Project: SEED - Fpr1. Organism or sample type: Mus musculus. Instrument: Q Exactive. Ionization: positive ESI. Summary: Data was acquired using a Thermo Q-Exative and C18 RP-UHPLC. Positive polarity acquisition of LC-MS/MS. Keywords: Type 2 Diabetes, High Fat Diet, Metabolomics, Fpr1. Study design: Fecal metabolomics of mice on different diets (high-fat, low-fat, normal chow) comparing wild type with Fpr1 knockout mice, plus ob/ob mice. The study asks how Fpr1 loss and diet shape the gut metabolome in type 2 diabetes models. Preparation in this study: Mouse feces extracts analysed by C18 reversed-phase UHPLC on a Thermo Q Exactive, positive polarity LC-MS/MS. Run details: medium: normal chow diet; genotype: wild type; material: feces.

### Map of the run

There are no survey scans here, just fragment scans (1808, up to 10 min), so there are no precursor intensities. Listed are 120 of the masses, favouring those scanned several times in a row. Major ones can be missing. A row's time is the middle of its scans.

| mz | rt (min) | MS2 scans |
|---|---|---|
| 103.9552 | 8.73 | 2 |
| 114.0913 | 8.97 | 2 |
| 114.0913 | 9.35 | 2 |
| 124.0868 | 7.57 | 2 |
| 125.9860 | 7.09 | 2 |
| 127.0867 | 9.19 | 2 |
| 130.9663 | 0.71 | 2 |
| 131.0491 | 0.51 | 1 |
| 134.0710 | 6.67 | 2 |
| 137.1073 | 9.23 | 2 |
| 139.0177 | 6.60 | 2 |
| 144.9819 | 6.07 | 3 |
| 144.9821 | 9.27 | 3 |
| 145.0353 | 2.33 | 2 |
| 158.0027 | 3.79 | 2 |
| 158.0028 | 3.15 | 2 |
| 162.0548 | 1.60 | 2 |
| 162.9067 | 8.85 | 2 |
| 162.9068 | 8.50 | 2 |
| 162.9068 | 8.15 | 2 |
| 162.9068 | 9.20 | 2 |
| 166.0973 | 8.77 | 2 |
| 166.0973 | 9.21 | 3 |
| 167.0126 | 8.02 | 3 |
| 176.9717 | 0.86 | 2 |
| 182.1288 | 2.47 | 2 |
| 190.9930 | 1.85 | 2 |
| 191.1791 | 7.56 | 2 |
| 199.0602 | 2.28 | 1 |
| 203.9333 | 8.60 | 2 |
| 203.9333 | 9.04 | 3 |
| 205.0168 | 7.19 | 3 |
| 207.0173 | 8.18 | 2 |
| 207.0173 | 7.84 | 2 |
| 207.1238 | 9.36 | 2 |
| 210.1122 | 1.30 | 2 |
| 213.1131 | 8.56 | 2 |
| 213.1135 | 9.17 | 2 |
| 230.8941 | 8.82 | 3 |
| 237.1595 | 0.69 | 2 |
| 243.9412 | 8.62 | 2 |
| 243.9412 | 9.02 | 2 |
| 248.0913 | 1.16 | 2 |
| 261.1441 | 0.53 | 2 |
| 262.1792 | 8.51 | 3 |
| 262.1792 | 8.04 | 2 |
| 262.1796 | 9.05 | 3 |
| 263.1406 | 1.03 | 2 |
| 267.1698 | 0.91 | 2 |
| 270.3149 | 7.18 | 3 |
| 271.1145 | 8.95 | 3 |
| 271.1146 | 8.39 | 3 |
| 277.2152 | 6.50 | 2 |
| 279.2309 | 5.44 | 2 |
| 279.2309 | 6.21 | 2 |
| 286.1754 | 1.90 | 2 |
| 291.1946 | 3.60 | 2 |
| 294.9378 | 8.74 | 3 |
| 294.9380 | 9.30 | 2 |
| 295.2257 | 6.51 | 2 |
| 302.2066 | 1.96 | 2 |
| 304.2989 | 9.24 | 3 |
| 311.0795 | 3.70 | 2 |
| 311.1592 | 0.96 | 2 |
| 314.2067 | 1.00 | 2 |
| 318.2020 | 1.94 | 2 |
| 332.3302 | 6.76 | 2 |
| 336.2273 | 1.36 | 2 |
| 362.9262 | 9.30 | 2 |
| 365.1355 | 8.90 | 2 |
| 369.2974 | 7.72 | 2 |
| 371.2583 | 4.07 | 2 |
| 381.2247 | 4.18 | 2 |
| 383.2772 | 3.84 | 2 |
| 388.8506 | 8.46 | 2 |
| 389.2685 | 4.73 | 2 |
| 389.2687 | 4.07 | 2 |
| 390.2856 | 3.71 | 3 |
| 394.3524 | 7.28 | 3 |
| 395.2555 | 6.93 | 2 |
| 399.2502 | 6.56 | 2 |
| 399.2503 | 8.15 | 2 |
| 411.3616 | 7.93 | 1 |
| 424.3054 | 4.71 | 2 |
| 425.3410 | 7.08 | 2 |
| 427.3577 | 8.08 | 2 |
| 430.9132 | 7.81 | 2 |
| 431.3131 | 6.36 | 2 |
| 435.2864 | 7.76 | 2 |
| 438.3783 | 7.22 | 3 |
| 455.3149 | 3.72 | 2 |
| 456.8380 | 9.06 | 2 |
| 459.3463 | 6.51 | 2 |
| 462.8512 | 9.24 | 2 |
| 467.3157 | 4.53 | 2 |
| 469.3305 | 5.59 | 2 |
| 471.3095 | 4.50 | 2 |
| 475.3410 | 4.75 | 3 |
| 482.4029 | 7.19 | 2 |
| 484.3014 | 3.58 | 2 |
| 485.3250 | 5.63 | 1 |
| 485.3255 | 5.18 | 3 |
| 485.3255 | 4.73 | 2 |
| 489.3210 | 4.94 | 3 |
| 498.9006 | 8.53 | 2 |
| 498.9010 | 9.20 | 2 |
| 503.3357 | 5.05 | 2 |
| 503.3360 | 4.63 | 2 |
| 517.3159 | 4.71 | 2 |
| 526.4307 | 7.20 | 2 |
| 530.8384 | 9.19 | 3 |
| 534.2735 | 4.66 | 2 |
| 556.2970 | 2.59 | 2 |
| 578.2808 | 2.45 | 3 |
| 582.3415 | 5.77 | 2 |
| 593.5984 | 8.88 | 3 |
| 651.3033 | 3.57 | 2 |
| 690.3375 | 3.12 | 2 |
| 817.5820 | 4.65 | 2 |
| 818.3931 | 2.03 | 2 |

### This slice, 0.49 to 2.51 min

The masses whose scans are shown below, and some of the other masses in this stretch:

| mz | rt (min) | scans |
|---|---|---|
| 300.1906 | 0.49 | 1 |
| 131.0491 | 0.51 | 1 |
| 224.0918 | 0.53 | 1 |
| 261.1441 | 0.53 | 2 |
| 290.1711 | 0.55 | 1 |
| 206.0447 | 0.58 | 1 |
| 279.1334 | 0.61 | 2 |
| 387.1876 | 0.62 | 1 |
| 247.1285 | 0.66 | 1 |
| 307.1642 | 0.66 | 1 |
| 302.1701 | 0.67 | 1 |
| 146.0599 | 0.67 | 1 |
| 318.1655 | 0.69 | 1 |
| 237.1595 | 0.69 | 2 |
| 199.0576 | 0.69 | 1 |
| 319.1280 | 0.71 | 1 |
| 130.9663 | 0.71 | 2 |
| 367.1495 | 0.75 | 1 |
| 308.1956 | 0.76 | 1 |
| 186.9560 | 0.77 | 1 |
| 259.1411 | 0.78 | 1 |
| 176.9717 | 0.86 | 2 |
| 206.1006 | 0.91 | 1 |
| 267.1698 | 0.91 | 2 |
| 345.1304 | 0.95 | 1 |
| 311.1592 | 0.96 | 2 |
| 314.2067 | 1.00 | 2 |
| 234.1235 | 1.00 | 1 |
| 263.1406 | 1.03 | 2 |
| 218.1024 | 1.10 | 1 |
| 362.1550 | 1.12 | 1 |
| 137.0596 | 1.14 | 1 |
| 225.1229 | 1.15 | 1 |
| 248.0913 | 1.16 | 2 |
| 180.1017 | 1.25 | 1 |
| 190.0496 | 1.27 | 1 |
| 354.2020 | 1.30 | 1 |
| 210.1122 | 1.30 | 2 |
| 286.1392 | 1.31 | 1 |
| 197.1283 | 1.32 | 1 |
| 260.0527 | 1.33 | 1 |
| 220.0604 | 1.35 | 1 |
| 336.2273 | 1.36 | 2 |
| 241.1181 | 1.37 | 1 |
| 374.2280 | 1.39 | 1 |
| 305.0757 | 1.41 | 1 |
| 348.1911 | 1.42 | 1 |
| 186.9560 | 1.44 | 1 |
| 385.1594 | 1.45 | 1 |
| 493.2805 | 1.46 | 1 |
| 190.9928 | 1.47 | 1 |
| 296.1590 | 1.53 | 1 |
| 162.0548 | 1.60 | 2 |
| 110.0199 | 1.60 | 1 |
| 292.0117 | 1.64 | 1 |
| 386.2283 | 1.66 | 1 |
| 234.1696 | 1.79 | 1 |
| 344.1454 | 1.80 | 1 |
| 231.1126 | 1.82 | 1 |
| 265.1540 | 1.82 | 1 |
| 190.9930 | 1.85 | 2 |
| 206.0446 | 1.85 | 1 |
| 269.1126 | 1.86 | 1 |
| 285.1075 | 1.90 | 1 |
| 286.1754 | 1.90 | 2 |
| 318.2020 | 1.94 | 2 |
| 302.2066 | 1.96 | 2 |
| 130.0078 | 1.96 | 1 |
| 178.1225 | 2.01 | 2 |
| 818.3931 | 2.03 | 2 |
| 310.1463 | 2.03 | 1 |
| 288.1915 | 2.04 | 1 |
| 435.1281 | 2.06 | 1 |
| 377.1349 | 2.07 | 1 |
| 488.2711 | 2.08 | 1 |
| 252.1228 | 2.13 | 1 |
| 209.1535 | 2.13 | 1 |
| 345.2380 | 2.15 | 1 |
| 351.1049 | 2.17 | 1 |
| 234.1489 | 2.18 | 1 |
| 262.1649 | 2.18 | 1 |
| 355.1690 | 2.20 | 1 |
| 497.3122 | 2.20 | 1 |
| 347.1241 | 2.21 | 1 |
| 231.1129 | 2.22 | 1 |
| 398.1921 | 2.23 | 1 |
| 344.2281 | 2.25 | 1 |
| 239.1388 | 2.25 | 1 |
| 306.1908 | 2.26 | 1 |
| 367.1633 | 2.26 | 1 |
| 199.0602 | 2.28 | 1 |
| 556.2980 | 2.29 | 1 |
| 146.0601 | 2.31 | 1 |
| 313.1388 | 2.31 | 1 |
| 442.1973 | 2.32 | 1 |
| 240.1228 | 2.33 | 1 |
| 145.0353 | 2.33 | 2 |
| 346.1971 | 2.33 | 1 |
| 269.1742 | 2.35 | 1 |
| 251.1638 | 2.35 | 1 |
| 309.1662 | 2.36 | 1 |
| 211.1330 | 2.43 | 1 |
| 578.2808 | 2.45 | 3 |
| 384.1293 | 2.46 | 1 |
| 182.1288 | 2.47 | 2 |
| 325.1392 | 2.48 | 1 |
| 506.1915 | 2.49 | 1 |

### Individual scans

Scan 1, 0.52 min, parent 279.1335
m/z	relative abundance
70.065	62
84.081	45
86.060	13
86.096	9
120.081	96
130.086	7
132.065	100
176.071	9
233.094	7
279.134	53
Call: Likely formula C14H18N2O4 ([M+H]+, ion C14H19N2O4+). Likely class: Carboxylic acids and derivatives.
Candidates for C14H18N2O4 [M+H]+, with the chance of each:
  NC(Cc1ccccc1)C(=O)N1CC(O)CC1C(=O)O, p=0.39
  something else, p=0.61
Peaks:
  70.065 = C4H8N+
  84.081 = C5H10N+
  86.060 = C4H8NO+
  86.096 = C5H12N+
  120.081 = C8H10N+
  130.086 = C6H12NO2+
  132.065 = C5H10NO3+
  176.071 = C10H10NO2+
  279.134 = precursor

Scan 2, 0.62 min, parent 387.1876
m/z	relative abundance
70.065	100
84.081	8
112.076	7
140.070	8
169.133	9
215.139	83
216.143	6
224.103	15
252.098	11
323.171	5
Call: Likely formula C16H26N4O7 ([M+H]+, ion C16H27N4O7+). Likely class: Polypeptides.
Candidates for C16H26N4O7 [M+H]+, with the chance of each:
  CC(C)C(NC(=O)C1CCCN1C(=O)CNC(=O)C(N)CC(=O)O)C(=O)O (in silico), p=0.19
  something else, p=0.81
Peaks:
  70.065 = C4H8N+
  84.081 = C5H10N+
  112.076 = C6H10NO+
  140.070 = C7H10NO2+
  169.133 = C9H17N2O+
  215.139 = C10H19N2O3+
  224.103 = C10H14N3O3+
  252.098 = C11H14N3O4+
  323.171 = C15H23N4O4+

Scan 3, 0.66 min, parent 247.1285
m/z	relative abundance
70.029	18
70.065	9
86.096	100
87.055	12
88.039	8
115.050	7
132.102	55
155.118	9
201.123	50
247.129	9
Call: Likely formula C10H18N2O5 ([M+H]+, ion C10H19N2O5+).
Candidates for C10H18N2O5 [M+H]+, with the chance of each:
  beta-Aspartylleucine, CC(C)CC(NC(=O)CC(N)C(=O)O)C(=O)O, p=0.43
  Asp-Ile, CCC(C)C(NC(=O)C(N)CC(=O)O)C(=O)O, p=0.03
  something else, p=0.54
Peaks:
  70.029 = C3H4NO+
  70.065 = C4H8N+
  86.096 = C5H12N+
  87.055 = C3H7N2O+
  88.039 = C3H6NO2+
  115.050 = C4H7N2O2+
  132.102 = C6H14NO2+
  155.118 = C8H15N2O+
  201.123 = C9H17N2O3+
  247.129 = precursor

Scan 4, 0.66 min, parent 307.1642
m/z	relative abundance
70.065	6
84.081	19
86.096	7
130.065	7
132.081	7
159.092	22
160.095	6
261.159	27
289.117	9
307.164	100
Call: Ion formula probably C16H23N2O4+. This spectrum alone may not be enough to confirm it.
Peaks:
  70.065 = C4H8N+
  84.081 = C5H10N+
  86.096 = C5H12N+
  130.065 = C9H8N+
  132.081 = C9H10N+
  159.092 = C10H11N2+
  261.159 = C15H21N2O2+
  307.164 = precursor

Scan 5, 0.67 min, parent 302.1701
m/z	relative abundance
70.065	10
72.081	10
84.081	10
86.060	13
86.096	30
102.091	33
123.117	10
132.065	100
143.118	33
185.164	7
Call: Likely formula C13H23N3O5 ([M+H]+, ion C13H24N3O5+). Likely class: Carboxylic acids and derivatives.
Candidates for C13H23N3O5 [M+H]+, with the chance of each:
  CC(C)CC(NC(=O)CN)C(=O)N1CC(O)CC1C(=O)O, p=0.27
  CCC(C)C(NC(=O)CN)C(=O)N1CC(O)CC1C(=O)O (in silico), p=0.06
  something else, p=0.67
Peaks:
  70.065 = C4H8N+
  72.081 = C4H10N+
  84.081 = C5H10N+
  86.060 = C4H8NO+
  86.096 = C5H12N+
  102.091 = C5H12NO+
  123.117 = C9H15+
  132.065 = C5H10NO3+
  143.118 = C7H15N2O+
  185.164 = C10H21N2O+

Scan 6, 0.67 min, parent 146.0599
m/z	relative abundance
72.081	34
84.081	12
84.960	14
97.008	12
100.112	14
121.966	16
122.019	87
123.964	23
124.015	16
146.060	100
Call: Ion formula probably C9H8NO+. Some main peaks are unassigned, so the spectrum may be mixed.

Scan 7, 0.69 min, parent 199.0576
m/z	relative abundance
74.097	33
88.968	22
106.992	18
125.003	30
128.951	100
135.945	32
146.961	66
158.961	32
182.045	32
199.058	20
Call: Not annotated.

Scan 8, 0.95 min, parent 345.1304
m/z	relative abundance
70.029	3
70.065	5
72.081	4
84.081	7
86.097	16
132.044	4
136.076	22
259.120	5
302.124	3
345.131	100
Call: [M+NH4]+ of C14H17NO8; a weak lead is Acetaminophen glucuronide, CC(=O)Nc1ccc(OC2OC(C(=O)O)C(O)C(O)C2O)cc1 or something close to it. This spectrum alone may not be enough to confirm it.
Peaks:
  70.029 = C3H4NO+
  70.065 = C4H8N+
  72.081 = C4H10N+
  84.081 = C5H10N+
  86.097 = C5H12N+
  132.044 = C8H6NO+
  136.076 = C8H10NO+
  302.124 = C13H20NO7+
  345.131 = precursor

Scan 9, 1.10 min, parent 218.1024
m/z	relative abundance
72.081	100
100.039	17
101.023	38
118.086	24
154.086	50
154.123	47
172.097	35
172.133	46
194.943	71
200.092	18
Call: Tentatively 2-(3-carboxypropanoylamino)-3-methylbutanoic acid, CC(C)C(NC(=O)CCC(=O)O)C(=O)O (C9H15NO5, [M+H]+). Likely class: Carboxylic acids and derivatives.
Candidates for C9H15NO5 [M+H]+, with the chance of each:
  2-(3-carboxypropanoylamino)-3-methylbutanoic acid, CC(C)C(NC(=O)CCC(=O)O)C(=O)O, p=0.61
  something else, p=0.39
Peaks:
  72.081 = C4H10N+
  100.039 = C4H6NO2+
  101.023 = C4H5O3+
  118.086 = C5H12NO2+
  154.086 = C8H12NO2+
  172.097 = C8H14NO3+
  200.092 = C9H14NO4+

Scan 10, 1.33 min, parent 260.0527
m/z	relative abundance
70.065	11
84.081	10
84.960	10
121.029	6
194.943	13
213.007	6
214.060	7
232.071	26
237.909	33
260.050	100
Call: Fragments with one fitting formula: 70.065 C4H8N+. Possible markers: 70.065 (proline immonium).

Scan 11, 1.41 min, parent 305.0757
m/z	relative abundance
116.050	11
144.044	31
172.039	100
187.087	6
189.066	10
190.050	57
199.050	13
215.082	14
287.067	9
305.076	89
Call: [M+H]+ of C14H12N2O6; a weak lead is 2-(2-oxo-1,2-dihydroquinoline-4-carboxamido)succinic acid, O=C(O)CC(NC(=O)c1cc(O)nc2ccccc12)C(=O)O or something close to it. Likely class: Carboxylic acids and derivatives.
Candidates for C14H12N2O6 [M+H]+, with the chance of each:
  2-(2-oxo-1,2-dihydroquinoline-4-carboxamido)succinic acid, O=C(O)CC(NC(=O)c1cc(O)nc2ccccc12)C(=O)O, p=0.30
  something else, p=0.70
Peaks:
  116.050 = C8H6N+
  144.044 = C9H6NO+
  172.039 = C10H6NO2+
  187.087 = C11H11N2O+
  189.066 = C10H9N2O2+
  190.050 = C10H8NO3+
  199.050 = C11H7N2O2+
  215.082 = C12H11N2O2+
  287.067 = C14H11N2O5+
  305.076 = precursor

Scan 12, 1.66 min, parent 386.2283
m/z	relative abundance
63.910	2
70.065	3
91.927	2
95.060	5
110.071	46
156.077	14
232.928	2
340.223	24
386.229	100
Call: Ion formula probably C18H32N3O6+. Likely class: Carboxylic acids and derivatives.
Peaks:
  70.065 = C4H8N+
  95.060 = C5H7N2+
  110.071 = C5H8N3+
  156.077 = C6H10N3O2+
  340.223 = C17H30N3O4+
  386.229 = precursor

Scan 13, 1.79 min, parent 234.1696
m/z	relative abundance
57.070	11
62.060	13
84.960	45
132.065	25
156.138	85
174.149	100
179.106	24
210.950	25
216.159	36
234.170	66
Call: Likely formula C11H23NO4 ([M+H]+, ion C11H24NO4+). Likely class: Carboxylic acids and derivatives.
Peaks:
  57.070 = C4H9+
  62.060 = C2H8NO+
  132.065 = C5H10NO3+
  156.138 = C9H18NO+
  174.149 = C9H20NO2+
  216.159 = C11H22NO3+
  234.170 = precursor

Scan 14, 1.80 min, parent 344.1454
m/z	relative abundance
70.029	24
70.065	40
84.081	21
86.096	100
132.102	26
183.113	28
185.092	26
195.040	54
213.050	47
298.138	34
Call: Tentative formulas, best first: C14H22N3O7+ 0.68. The first would be C14H21N3O7 as [M+H]+. Under C14H22N3O7+: assigned product ions: 213.050 C8H9N2O5+, 195.040 C8H7N2O4+, 185.092 C8H13N2O3+, 183.113 C9H15N2O2+, 132.102 C6H14NO2+, 86.096 C5H12N+, 84.081 C5H10N+, 70.065 C4H8N+, 70.029 C3H4NO+.

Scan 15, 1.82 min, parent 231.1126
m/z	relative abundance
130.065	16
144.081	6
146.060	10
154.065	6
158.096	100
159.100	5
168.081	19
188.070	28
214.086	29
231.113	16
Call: [M+H]+, C13H14N2O2, CC1NC(C(=O)O)Cc2c1[nH]c1ccccc21, Tetrahydroharman-3-carboxylic acid [level 2]. Compound class: Harmala alkaloids.
Peaks:
  130.065 = C9H8N+ indolylmethyl (quinolinium)
  144.081 = C10H10N+
  146.060 = C9H8NO+
  154.065 = C11H8N+
  158.096 = C11H12N+
  168.081 = C12H10N+
  188.070 = C11H10NO2+
  214.086 = C13H12NO2+
  231.113 = precursor

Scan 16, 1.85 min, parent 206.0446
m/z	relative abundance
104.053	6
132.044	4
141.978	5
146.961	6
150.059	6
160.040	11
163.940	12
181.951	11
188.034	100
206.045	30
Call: Likely formula C10H7NO4 ([M+H]+, ion C10H8NO4+).
Peaks:
  132.044 = C8H6NO+
  160.040 = C9H6NO2+
  188.034 = C10H6NO3+
  206.045 = precursor

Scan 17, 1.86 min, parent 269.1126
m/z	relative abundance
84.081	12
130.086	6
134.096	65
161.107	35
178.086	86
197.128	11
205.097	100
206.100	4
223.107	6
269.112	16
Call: Likely formula C12H16N2O5 ([M+H]+, ion C12H17N2O5+). Likely class: Carboxylic acids and derivatives.
Candidates for C12H16N2O5 [M+H]+, with the chance of each:
  NC(CCCCn1c(C=O)ccc1C(=O)O)C(=O)O (in silico), p=0.18
  something else, p=0.82
Peaks:
  84.081 = C5H10N+
  130.086 = C6H12NO2+
  134.096 = C9H12N+
  161.107 = C10H13N2+
  178.086 = C10H12NO2+
  197.128 = C10H17N2O2+
  205.097 = C11H13N2O2+
  223.107 = C11H15N2O3+
  269.112 = precursor

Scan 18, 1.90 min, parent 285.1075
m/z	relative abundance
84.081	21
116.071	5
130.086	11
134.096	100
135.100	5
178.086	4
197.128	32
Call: Level 4: C12H16N2O6 | [M+H]+.
Peaks:
  84.081 = C5H10N+
  116.071 = C5H10NO2+
  130.086 = C6H12NO2+
  134.096 = C9H12N+
  178.086 = C10H12NO2+
  197.128 = C10H17N2O2+

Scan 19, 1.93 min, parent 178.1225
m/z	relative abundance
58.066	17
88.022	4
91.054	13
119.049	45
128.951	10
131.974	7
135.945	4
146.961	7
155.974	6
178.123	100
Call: Ion formula C11H16NO+; adduct and structure open.
Candidates for C11H16NO [M]+, with the chance of each:
  (2-formylphenyl)methyl-trimethylazanium, C[N+](C)(C)Cc1ccccc1C=O, p=0.28
  trimethyl(phenacyl)azanium, C[N+](C)(C)CC(=O)c1ccccc1, p=0.17
  (3-formylphenyl)methyl-trimethylazanium, C[N+](C)(C)Cc1cccc(C=O)c1, p=0.11
  (4-formylphenyl)methyl-trimethylazanium, C[N+](C)(C)Cc1ccc(C=O)cc1, p=0.07
  something else, p=0.37
Peaks:
  58.066 = C3H8N+
  91.054 = C7H7+
  119.049 = C8H7O+
  178.123 = precursor

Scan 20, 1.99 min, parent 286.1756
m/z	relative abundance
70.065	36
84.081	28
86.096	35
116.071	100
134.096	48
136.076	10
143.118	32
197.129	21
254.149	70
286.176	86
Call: Likely formula C13H23N3O4 ([M+H]+, ion C13H24N3O4+). Likely class: Carboxylic acids and derivatives.
Candidates for C13H23N3O4 [M+H]+, with the chance of each:
  Gly-Ile-Pro, CCC(C)C(NC(=O)CN)C(=O)N1CCCC1C(=O)O, p=0.24
  something else, p=0.76
Peaks:
  70.065 = C4H8N+
  84.081 = C5H10N+
  86.096 = C5H12N+
  116.071 = C5H10NO2+
  134.096 = C9H12N+
  136.076 = C8H10NO+
  143.118 = C7H15N2O+
  197.129 = C10H17N2O2+
  254.149 = C12H20N3O3+
  286.176 = precursor

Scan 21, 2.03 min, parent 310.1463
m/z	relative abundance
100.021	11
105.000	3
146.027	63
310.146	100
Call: Best formula C16H23NO3S as [M+H]+; not identified further.
Peaks:
  100.021 = C4H6NS+
  105.000 = C3H5O2S+
  146.027 = C5H8NO2S+
  310.146 = precursor

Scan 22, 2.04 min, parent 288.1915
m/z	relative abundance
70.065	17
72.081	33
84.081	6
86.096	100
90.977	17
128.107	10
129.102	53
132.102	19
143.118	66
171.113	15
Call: Likely formula C13H25N3O4 ([M+H]+, ion C13H26N3O4+).
Candidates for C13H25N3O4 [M+H]+, with the chance of each:
  Gly-Ile-Val, CCC(C)C(NC(=O)CN)C(=O)NC(C(=O)O)C(C)C, p=0.23
  Gly-Leu-Val, CC(C)CC(NC(=O)CN)C(=O)NC(C(=O)O)C(C)C, p=0.07
  something else, p=0.70
Peaks:
  70.065 = C4H8N+
  72.081 = C4H10N+
  84.081 = C5H10N+
  86.096 = C5H12N+
  128.107 = C7H14NO+
  129.102 = C6H13N2O+
  132.102 = C6H14NO2+
  143.118 = C7H15N2O+
  171.113 = C8H15N2O2+

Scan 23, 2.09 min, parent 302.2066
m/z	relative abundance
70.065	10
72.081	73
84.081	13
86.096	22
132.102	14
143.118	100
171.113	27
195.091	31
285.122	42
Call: Likely formula C14H27N3O4 ([M+H]+, ion C14H28N3O4+).
Candidates for C14H27N3O4 [M+H]+, with the chance of each:
  Ala-Val-Ile, CCC(C)C(NC(=O)C(NC(=O)C(C)N)C(C)C)C(=O)O, p=0.17
  Ala-Val-Leu, CC(C)CC(NC(=O)C(NC(=O)C(C)N)C(C)C)C(=O)O, p=0.12
  something else, p=0.71
Peaks:
  70.065 = C4H8N+
  72.081 = C4H10N+
  84.081 = C5H10N+
  86.096 = C5H12N+
  132.102 = C6H14NO2+
  143.118 = C7H15N2O+
  171.113 = C8H15N2O2+

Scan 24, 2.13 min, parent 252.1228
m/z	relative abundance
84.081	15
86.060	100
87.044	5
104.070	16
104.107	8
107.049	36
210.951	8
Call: Likely formula C13H17NO4 ([M+H]+, ion C13H18NO4+). Likely class: Carboxylic acids and derivatives.
Candidates for C13H17NO4 [M+H]+, with the chance of each:
  O=C(O)CCCNC(=O)CCc1ccc(O)cc1 (in silico), p=0.21
  something else, p=0.79
Peaks:
  84.081 = C5H10N+
  86.060 = C4H8NO+
  87.044 = C4H7O2+
  104.070 = C4H10NO2+
  104.107 = C5H14NO+
  107.049 = C7H7O+

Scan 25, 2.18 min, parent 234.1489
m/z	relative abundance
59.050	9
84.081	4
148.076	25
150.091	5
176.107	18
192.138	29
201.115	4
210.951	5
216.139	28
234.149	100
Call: Ion formula C14H20NO2+; adduct and structure open.
Peaks:
  59.050 = C3H7O+
  84.081 = C5H10N+
  148.076 = C9H10NO+
  150.091 = C9H12NO+
  176.107 = C11H14NO+
  192.138 = C12H18NO+
  201.115 = C13H15NO+•
  216.139 = C14H18NO+
  234.149 = precursor

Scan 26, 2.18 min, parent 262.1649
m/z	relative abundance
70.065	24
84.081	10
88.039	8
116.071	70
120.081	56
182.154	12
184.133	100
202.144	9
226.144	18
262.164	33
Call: Likely formula C12H23NO5 ([M+H]+, ion C12H24NO5+).
Peaks:
  70.065 = C4H8N+
  84.081 = C5H10N+
  88.039 = C3H6NO2+
  116.071 = C5H10NO2+
  120.081 = C8H10N+
  182.154 = C11H20NO+
  184.133 = C10H18NO2+
  202.144 = C10H20NO3+
  226.144 = C12H20NO3+
  262.164 = precursor

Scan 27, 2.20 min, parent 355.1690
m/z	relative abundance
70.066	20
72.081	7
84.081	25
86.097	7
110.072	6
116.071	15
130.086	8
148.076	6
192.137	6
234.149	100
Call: Fragments with one fitting formula: 130.086 C6H12NO2+, 116.071 C5H10NO2+, 86.097 C5H12N+, 84.081 C5H10N+, 72.081 C4H10N+, 70.066 C4H8N+. Possible markers: 84.081 (lysine or pipecolate immonium), 70.066 (proline immonium).

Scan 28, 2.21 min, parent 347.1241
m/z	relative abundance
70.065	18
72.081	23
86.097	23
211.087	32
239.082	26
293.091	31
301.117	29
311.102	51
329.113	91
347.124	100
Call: Likely formula C17H18N2O6 ([M+H]+, ion C17H19N2O6+). Likely class: Harmala alkaloids.
Candidates for C17H18N2O6 [M+H]+, with the chance of each:
  O=C(O)c1cc2c([nH]c3ccccc32)c(C(O)CC(O)C(O)CO)n1 (in silico), p=0.13
  O=C(O)C(O)CC(O)C(O)C(O)c1nccc2c1[nH]c1ccccc12 (in silico), p=0.04
  something else, p=0.83
Peaks:
  70.065 = C4H8N+
  72.081 = C4H10N+
  86.097 = C5H12N+
  211.087 = C13H11N2O+
  239.082 = C14H11N2O2+
  293.091 = C17H13N2O3+
  301.117 = C16H17N2O4+
  311.102 = C17H15N2O4+
  329.113 = C17H17N2O5+
  347.124 = precursor

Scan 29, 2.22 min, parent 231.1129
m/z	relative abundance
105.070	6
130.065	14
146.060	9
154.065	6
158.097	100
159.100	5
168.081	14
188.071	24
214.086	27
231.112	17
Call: [M+H]+ of Tetrahydroharman-3-carboxylic acid (C13H14N2O2); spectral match. O=C(O)C1Cc2c([nH]c3ccccc23)C(C)N1. Class: Harmala alkaloids.
Peaks:
  130.065 = C9H8N+ indolylmethyl (quinolinium)
  146.060 = C9H8NO+
  154.065 = C11H8N+
  158.097 = C11H12N+
  168.081 = C12H10N+
  188.071 = C11H10NO2+
  214.086 = C13H12NO2+
  231.112 = precursor

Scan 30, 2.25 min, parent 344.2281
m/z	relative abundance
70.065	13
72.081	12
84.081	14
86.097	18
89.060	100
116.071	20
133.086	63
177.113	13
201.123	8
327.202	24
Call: Best structure, with high confidence: heptaethylene glycol, OCCOCCOCCOCCOCCOCCOCCO (C14H30O8, [M+NH4]+). Likely class: Organooxygen compounds.
Candidates for C14H30O8 [M+NH4]+, with the chance of each:
  heptaethylene glycol, OCCOCCOCCOCCOCCOCCOCCO, p=0.91
  something else, p=0.09
Peaks:
  89.060 = C4H9O2+
  133.086 = C6H13O3+
  177.113 = C8H17O4+
  327.202 = C14H31O8+

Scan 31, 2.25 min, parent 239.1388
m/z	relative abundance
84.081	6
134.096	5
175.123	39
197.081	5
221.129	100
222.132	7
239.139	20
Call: Ion formula C12H19N2O3+; adduct and structure open.
Peaks:
  84.081 = C5H10N+
  134.096 = C9H12N+
  175.123 = C11H15N2+
  221.129 = C12H17N2O2+
  239.139 = precursor

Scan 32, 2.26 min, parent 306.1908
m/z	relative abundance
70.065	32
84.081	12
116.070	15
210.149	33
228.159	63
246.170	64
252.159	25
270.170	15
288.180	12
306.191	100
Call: Likely formula C14H27NO6 ([M+H]+, ion C14H28NO6+).
Peaks:
  70.065 = C4H8N+
  84.081 = C5H10N+
  116.070 = C5H10NO2+
  210.149 = C12H20NO2+
  228.159 = C12H22NO3+
  246.170 = C12H24NO4+
  252.159 = C14H22NO3+
  270.170 = C14H24NO4+
  288.180 = C14H26NO5+
  306.191 = precursor

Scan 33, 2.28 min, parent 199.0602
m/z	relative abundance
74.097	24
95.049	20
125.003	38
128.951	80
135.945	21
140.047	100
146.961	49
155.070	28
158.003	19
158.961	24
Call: Likely formula C9H10O5 ([M+H]+, ion C9H11O5+). Some main peaks are unassigned, so the spectrum may be mixed.

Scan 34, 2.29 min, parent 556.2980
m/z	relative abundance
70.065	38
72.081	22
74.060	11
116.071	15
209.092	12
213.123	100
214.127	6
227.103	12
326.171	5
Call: Likely formula C25H41N5O9 ([M+H]+, ion C25H42N5O9+). Likely class: Polypeptides.
Candidates for C25H41N5O9 [M+H]+, with the chance of each:
  CC(=O)NC(C(=O)NC(C(=O)NC(C(=O)N1CCCC1C(=O)N1CCCC1C(=O)O)C(C)C)C(C)O)C(C)O (in silico), p=0.20
  something else, p=0.80
Peaks:
  70.065 = C4H8N+
  72.081 = C4H10N+
  74.060 = C3H8NO+
  116.071 = C5H10NO2+
  209.092 = C10H13N2O3+
  213.123 = C10H17N2O3+
  227.103 = C10H15N2O4+
  326.171 = C15H24N3O5+

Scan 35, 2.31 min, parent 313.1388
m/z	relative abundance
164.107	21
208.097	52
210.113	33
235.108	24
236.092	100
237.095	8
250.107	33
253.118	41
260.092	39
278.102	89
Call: Ion formula C14H21N2O6+; adduct and structure open. Likely class: Carboxylic acids and derivatives.
Peaks:
  164.107 = C10H14NO+
  208.097 = C11H14NO3+
  210.113 = C11H16NO3+
  235.108 = C12H15N2O3+
  236.092 = C12H14NO4+
  250.107 = C13H16NO4+
  253.118 = C12H17N2O4+
  260.092 = C14H14NO4+
  278.102 = C14H16NO5+

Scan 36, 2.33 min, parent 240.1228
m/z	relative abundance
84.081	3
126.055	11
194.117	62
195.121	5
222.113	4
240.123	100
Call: Likely formula C12H17NO4 ([M+H]+, ion C12H18NO4+). Likely class: Carboxylic acids and derivatives.
Peaks:
  84.081 = C5H10N+
  126.055 = C6H8NO2+
  194.117 = C11H16NO2+
  222.113 = C12H16NO3+
  240.123 = precursor

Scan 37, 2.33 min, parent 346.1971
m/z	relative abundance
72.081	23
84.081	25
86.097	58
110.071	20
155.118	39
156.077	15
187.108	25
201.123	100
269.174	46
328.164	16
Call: Likely formula C15H27N3O6 ([M+H]+, ion C15H28N3O6+).
Candidates for C15H27N3O6 [M+H]+, with the chance of each:
  Leu-Asp-Val, CC(C)CC(N)C(=O)NC(CC(=O)O)C(=O)NC(C(=O)O)C(C)C, p=0.21
  Ile-Asp-Val, CCC(C)C(N)C(=O)NC(CC(=O)O)C(=O)NC(C(=O)O)C(C)C, p=0.11
  Asp-Ile-Val, CCC(C)C(NC(=O)C(N)CC(=O)O)C(=O)NC(C(=O)O)C(C)C, p=0.10
  Asp-Leu-Val, CC(C)CC(NC(=O)C(N)CC(=O)O)C(=O)NC(C(=O)O)C(C)C, p=0.10
  something else, p=0.48
Peaks:
  72.081 = C4H10N+
  84.081 = C5H10N+
  86.097 = C5H12N+
  110.071 = C5H8N3+
  155.118 = C8H15N2O+
  156.077 = C6H10N3O2+
  187.108 = C8H15N2O3+
  201.123 = C9H17N2O3+
  328.164 = C15H24N2O6+•

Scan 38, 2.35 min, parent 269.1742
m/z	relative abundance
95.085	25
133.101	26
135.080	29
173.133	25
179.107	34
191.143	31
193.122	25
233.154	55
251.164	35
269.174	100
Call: Ion formula C15H25O4+; adduct and structure open.
Peaks:
  95.085 = C7H11+
  133.101 = C10H13+
  135.080 = C9H11O+
  173.133 = C13H17+
  179.107 = C11H15O2+
  191.143 = C13H19O+
  193.122 = C12H17O2+
  233.154 = C15H21O2+
  251.164 = C15H23O3+
  269.174 = precursor

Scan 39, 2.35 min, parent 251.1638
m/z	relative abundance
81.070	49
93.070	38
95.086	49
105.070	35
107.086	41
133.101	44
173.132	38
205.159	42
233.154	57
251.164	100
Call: Ion formula C15H23O3+; adduct and structure open.
Peaks:
  81.070 = C6H9+
  93.070 = C7H9+
  95.086 = C7H11+
  105.070 = C8H9+
  107.086 = C8H11+
  133.101 = C10H13+
  173.132 = C13H17+
  205.159 = C14H21O+
  233.154 = C15H21O2+
  251.164 = precursor

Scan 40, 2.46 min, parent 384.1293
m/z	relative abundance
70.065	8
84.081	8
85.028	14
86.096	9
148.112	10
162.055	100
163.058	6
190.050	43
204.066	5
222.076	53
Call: Likely formula C17H21NO9 ([M+H]+, ion C17H22NO9+).
Peaks:
  70.065 = C4H8N+
  84.081 = C5H10N+
  85.028 = C4H5O2+
  86.096 = C5H12N+
  148.112 = C10H14N+
  162.055 = C9H8NO2+
  190.050 = C10H8NO3+
  204.066 = C11H10NO3+
  222.076 = C11H12NO4+

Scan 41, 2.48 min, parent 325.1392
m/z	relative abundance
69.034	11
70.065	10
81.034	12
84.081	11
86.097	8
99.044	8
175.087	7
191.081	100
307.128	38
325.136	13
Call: Likely Quinoxalinedione + 2Methyl +, Cc1cc2[nH]c(=O)c(=O)n(CC(O)C(O)C(O)CO)c2cc1C (C15H20N2O6, [M+H]+). Likely class: Diazanaphthalenes.
Candidates for C15H20N2O6 [M+H]+, with the chance of each:
  Quinoxalinedione + 2Methyl +, Cc1cc2[nH]c(=O)c(=O)n(CC(O)C(O)C(O)CO)c2cc1C, p=0.82
  something else, p=0.18
Peaks:
  69.034 = C4H5O+
  70.065 = C4H8N+
  81.034 = C5H5O+
  84.081 = C5H10N+
  86.097 = C5H12N+
  99.044 = C5H7O2+
  175.087 = C10H11N2O+
  191.081 = C10H11N2O2+
  307.128 = C15H19N2O5+
  325.136 = precursor

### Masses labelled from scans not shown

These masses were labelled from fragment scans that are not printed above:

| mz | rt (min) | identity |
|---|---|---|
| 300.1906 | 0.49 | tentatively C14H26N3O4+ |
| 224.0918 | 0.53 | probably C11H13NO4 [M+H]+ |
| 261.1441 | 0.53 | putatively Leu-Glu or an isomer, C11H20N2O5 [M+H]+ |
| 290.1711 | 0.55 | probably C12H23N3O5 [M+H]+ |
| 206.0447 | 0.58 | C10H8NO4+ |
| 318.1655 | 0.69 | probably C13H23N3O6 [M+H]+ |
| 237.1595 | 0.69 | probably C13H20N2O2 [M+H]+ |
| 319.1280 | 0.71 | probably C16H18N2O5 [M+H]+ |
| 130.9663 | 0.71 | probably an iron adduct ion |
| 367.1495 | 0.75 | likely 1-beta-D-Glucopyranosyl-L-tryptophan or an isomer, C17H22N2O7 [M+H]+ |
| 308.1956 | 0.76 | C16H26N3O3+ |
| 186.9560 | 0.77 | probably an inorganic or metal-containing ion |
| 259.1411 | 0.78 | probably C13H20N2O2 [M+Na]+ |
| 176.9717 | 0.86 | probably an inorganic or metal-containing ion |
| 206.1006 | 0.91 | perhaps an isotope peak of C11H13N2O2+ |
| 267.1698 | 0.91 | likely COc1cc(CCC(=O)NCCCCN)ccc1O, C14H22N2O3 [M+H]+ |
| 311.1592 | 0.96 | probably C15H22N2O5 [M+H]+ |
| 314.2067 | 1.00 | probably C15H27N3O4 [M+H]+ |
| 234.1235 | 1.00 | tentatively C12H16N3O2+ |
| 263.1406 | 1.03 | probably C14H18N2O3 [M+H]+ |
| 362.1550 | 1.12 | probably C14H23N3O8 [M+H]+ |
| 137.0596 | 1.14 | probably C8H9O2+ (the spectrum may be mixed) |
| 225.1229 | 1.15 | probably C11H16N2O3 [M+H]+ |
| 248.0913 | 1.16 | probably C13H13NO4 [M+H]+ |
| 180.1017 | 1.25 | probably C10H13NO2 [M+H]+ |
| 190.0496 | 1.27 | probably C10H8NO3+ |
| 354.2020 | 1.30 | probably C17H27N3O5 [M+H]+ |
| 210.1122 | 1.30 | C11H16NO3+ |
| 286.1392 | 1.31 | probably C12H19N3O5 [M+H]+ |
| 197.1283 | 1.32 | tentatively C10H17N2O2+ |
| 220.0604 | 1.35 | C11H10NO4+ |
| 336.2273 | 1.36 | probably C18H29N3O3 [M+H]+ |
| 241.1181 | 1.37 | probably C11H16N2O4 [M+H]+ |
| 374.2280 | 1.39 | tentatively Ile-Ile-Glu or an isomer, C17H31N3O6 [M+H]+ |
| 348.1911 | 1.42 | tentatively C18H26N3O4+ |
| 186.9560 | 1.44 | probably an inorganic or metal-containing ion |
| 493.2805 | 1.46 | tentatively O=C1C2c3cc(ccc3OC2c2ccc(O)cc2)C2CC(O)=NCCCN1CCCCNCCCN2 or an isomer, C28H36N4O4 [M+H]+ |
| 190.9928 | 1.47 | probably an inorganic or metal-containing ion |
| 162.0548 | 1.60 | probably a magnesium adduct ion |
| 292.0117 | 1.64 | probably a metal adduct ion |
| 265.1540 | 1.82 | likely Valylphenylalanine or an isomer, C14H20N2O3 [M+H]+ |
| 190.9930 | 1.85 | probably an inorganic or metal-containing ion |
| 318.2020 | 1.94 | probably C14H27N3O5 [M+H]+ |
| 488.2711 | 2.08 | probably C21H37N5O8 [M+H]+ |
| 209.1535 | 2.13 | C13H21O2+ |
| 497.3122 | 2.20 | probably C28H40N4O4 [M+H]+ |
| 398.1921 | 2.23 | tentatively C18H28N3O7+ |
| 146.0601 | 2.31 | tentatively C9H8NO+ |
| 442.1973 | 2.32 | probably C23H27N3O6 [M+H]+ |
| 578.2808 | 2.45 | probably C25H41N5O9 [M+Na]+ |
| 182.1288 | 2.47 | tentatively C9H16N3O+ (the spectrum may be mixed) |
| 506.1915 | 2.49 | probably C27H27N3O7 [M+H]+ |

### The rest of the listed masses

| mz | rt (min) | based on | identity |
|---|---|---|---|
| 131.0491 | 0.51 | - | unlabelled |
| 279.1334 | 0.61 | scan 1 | probably C14H18N2O4 [M+H]+ |
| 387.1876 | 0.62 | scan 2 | probably C16H26N4O7 [M+H]+ |
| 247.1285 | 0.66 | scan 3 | probably C10H18N2O5 [M+H]+ |
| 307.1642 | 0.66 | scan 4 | tentatively C16H23N2O4+ |
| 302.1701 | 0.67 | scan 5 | probably C13H23N3O5 [M+H]+ |
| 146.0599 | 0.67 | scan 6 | tentatively C9H8NO+ (the spectrum may be mixed) |
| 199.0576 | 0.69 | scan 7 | unlabelled |
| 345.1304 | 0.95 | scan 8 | tentatively Acetaminophen glucuronide or an isomer, C14H17NO8 [M+NH4]+ |
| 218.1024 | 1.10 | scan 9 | tentatively 2-(3-carboxypropanoylamino)-3-methylbutanoic acid, C9H15NO5 [M+H]+ |
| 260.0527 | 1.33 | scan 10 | unlabelled |
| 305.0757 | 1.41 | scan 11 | tentatively 2-(2-oxo-1,2-dihydroquinoline-4-carboxamido)succinic acid or an isomer, C14H12N2O6 [M+H]+ |
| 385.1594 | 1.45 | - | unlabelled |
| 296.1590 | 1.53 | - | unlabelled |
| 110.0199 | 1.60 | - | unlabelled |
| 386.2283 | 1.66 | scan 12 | tentatively C18H32N3O6+ |
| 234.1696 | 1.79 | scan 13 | probably C11H23NO4 [M+H]+ |
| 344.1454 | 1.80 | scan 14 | unlabelled |
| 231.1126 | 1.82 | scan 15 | putatively Tetrahydroharman-3-carboxylic acid, C13H14N2O2 [M+H]+ |
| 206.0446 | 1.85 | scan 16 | probably C10H7NO4 [M+H]+ |
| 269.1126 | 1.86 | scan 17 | probably C12H16N2O5 [M+H]+ |
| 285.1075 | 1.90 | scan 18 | probably C12H16N2O6 [M+H]+ |
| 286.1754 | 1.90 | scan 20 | probably C13H23N3O4 [M+H]+ |
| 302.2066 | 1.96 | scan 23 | probably C14H27N3O4 [M+H]+ |
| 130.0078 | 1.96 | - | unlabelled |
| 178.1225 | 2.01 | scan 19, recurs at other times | C11H16NO+ (perhaps background, or a peak's tail) |
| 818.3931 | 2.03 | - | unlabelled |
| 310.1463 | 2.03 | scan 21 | probably C16H23NO3S [M+H]+ |
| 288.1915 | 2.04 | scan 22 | probably C13H25N3O4 [M+H]+ |
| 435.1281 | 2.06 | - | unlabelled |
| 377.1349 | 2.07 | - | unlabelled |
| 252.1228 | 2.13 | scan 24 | probably C13H17NO4 [M+H]+ |
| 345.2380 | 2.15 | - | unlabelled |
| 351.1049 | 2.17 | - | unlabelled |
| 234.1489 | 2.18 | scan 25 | C14H20NO2+ |
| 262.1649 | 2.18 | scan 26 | probably C12H23NO5 [M+H]+ |
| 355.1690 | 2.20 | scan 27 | unlabelled |
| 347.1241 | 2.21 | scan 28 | probably C17H18N2O6 [M+H]+ |
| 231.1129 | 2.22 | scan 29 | putatively Tetrahydroharman-3-carboxylic acid, C13H14N2O2 [M+H]+ |
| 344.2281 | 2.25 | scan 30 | heptaethylene glycol, C14H30O8 [M+NH4]+, usually a lab contaminant |
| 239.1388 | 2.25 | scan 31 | C12H19N2O3+ |
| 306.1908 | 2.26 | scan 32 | probably C14H27NO6 [M+H]+ |
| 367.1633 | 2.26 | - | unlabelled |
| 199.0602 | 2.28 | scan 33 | probably C9H10O5 [M+H]+ (the spectrum may be mixed) |
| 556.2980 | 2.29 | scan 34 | probably C25H41N5O9 [M+H]+ |
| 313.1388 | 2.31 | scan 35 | C14H21N2O6+ |
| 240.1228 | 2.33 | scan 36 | probably C12H17NO4 [M+H]+ |
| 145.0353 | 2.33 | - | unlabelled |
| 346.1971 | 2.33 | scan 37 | probably C15H27N3O6 [M+H]+ |
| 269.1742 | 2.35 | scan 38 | C15H25O4+ |
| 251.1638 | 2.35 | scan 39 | C15H23O3+ |
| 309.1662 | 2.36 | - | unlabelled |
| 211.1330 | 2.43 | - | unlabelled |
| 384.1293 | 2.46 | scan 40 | probably C17H21NO9 [M+H]+ |
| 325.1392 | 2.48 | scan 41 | likely Quinoxalinedione + 2Methyl +, C15H20N2O6 [M+H]+ |